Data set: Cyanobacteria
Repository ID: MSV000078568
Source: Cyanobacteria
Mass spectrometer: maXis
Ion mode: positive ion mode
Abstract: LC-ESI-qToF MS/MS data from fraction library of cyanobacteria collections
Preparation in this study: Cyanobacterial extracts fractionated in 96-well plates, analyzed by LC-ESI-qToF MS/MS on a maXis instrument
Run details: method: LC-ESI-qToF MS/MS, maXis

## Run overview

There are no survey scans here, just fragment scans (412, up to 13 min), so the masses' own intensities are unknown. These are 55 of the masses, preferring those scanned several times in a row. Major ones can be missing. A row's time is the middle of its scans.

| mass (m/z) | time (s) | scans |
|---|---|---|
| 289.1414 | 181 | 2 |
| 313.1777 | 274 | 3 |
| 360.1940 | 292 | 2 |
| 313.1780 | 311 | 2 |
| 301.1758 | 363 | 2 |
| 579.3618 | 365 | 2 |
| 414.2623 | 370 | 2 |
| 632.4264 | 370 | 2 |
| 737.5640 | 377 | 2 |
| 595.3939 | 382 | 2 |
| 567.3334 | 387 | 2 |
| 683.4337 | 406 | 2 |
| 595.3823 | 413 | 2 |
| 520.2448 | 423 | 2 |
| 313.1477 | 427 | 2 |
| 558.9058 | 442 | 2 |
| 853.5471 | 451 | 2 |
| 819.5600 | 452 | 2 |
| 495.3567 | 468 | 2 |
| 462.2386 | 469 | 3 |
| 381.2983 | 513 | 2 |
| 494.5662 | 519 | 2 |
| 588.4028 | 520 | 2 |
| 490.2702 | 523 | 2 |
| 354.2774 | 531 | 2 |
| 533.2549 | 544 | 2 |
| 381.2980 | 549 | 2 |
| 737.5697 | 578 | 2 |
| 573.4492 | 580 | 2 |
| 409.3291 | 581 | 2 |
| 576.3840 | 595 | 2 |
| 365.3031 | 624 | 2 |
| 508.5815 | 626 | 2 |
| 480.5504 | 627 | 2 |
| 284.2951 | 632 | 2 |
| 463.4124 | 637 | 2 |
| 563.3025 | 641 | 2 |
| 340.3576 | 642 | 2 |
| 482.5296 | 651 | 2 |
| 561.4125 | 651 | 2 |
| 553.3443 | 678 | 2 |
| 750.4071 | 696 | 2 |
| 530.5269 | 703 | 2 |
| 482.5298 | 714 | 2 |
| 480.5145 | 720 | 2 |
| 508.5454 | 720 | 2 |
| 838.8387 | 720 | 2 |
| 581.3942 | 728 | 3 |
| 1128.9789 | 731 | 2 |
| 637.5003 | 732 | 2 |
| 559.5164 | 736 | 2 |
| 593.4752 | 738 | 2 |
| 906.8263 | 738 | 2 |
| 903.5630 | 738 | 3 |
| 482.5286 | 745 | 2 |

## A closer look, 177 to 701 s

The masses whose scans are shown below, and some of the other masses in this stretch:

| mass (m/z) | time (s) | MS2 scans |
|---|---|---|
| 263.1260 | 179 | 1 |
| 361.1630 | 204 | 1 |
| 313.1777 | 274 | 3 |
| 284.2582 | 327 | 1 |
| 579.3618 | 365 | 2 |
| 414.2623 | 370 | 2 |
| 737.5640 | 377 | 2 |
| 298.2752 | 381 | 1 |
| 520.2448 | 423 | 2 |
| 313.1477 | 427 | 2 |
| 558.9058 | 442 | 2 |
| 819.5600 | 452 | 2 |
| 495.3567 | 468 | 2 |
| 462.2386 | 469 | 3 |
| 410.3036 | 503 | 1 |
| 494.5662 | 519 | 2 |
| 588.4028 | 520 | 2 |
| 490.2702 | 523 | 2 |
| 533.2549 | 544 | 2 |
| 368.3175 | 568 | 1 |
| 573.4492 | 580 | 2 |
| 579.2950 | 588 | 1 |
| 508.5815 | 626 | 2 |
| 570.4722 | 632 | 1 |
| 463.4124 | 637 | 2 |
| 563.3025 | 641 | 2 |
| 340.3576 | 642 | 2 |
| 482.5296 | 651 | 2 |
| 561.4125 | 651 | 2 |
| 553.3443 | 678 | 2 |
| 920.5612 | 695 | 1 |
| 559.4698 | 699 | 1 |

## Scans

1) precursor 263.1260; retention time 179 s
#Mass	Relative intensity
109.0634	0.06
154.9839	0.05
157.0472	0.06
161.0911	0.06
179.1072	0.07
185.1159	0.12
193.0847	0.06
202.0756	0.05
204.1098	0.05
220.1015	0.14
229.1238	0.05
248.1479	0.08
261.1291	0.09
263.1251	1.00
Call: Tentative composition C15H19O4+. This scan alone may not settle the call.

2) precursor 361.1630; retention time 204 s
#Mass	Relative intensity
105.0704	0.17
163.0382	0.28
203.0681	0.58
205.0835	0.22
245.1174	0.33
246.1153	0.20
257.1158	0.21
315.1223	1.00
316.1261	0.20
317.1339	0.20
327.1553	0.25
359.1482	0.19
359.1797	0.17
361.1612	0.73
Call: [M+H]+ of C20H24O6; best candidate, uncertain: CCOC(=O)CCc1c(C)c2ccc(OC(C)C(C)=O)c(C)c2oc1=O.
Chance of each structure for C20H24O6 [M+H]+: CCOC(=O)CCc1c(C)c2ccc(OC(C)C(C)=O)c(C)c2oc1=O: 69%; something else: 31%
Peak assignments: 361.1612 = precursor; 315.1223 = C18H19O5+ loss of C2H6O; 257.1158 = C16H17O3+; 245.1174 = C15H17O3+; 205.0835 = C12H13O3+; 203.0681 = C12H11O3+; 163.0382 = C9H7O3+; 105.0704 = C8H9+

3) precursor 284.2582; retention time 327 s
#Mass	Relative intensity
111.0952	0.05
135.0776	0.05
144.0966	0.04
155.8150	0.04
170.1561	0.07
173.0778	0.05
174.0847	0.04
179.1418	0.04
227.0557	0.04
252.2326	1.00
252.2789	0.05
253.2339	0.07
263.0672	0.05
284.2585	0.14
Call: Tentative composition C17H34NO2+.
Peak assignments: 284.2585 = precursor; 252.2326 = C16H30NO+ loss of CH4O

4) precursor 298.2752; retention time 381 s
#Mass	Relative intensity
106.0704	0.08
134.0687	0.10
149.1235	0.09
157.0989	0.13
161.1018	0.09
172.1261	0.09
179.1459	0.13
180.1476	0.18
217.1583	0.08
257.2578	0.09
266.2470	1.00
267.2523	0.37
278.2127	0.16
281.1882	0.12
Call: Tentative composition C18H36NO2+. Some main peaks are unassigned, so the spectrum may be mixed.

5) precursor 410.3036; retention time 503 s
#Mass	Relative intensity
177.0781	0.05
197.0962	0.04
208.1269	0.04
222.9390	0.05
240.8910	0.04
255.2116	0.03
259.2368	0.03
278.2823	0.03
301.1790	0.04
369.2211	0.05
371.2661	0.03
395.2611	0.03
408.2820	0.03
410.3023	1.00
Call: Tentative composition C25H41NNaO2+. This ion alone may not settle the call.

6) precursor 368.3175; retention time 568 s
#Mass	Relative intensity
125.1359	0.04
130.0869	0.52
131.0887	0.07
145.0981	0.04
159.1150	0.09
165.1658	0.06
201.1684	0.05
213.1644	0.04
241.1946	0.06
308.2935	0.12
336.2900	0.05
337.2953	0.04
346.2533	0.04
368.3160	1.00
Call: Tentative composition C22H42NO3+.
Peak assignments: 368.3160 = precursor; 336.2900 = C21H38NO2+ loss of CH4O; 308.2935 = C20H38NO+ loss of C2H4O2; 159.1150 = C12H15+; 130.0869 = C6H12NO2+

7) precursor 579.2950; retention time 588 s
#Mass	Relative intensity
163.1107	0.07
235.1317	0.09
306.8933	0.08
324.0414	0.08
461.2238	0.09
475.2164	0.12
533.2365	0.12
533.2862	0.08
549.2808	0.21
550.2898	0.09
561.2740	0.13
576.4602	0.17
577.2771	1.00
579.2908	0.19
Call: Tentative composition C35H39N4O4+. This scan alone may not settle the call.

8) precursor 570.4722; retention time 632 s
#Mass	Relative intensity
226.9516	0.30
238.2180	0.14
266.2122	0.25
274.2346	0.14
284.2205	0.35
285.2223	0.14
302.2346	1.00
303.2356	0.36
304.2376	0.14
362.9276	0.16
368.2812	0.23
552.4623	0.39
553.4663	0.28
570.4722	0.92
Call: Tentative composition C33H64NO6+.
Peak assignments: 570.4722 = precursor; 552.4623 = C33H62NO5+ loss of H2O; 368.2812 = C21H38NO4+; 302.2346 = C16H32NO4+; 284.2205 = C16H30NO3+; 274.2346 = C15H32NO3+; 266.2122 = C16H28NO2+; 238.2180 = C15H28NO+

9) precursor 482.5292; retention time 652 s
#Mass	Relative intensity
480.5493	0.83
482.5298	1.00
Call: Likely inorganic or metal-containing ion.

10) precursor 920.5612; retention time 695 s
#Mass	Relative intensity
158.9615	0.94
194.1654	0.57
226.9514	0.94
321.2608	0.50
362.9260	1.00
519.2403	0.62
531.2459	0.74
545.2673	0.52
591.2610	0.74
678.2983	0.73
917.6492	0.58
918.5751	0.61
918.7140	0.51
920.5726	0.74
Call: Tentative composition C47H85O13P2+. What was isolated is the M+1 isotope of that ion.

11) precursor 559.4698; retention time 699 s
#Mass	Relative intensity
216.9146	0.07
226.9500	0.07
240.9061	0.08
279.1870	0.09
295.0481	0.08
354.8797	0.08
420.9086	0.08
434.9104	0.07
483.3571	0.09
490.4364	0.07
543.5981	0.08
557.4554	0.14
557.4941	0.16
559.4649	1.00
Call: Tentative composition C34H64NaO4+. This ion alone may not settle the call.

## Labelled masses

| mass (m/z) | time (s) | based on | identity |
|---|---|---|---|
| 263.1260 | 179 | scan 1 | tentatively C15H19O4+ |
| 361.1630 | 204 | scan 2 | tentatively CCOC(=O)CCc1c(C)c2ccc(OC(C)C(C)=O)c(C)c2oc1=O, C20H24O6 [M+H]+ |
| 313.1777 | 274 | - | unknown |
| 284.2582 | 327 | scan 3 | tentatively C17H34NO2+ |
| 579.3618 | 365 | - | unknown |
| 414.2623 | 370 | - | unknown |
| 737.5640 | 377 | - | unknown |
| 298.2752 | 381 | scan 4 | tentatively C18H36NO2+ (the spectrum may be mixed) |
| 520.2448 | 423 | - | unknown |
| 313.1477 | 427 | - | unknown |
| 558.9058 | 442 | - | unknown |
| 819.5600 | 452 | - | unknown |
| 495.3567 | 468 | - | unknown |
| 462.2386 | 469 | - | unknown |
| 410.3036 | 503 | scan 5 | tentatively C25H41NNaO2+ |
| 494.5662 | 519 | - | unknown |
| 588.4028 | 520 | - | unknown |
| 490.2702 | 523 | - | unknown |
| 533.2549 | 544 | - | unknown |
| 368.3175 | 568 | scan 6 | tentatively C22H42NO3+ |
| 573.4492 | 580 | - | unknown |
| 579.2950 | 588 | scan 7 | tentatively C35H39N4O4+ |
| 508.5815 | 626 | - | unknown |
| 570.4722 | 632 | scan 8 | tentatively C33H64NO6+ |
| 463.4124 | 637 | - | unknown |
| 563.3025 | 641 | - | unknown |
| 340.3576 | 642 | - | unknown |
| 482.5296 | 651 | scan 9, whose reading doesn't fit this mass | unknown |
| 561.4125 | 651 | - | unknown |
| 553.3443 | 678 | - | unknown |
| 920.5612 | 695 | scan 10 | perhaps an isotope peak of C47H85O13P2+ |
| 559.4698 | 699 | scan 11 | tentatively C34H64NaO4+ |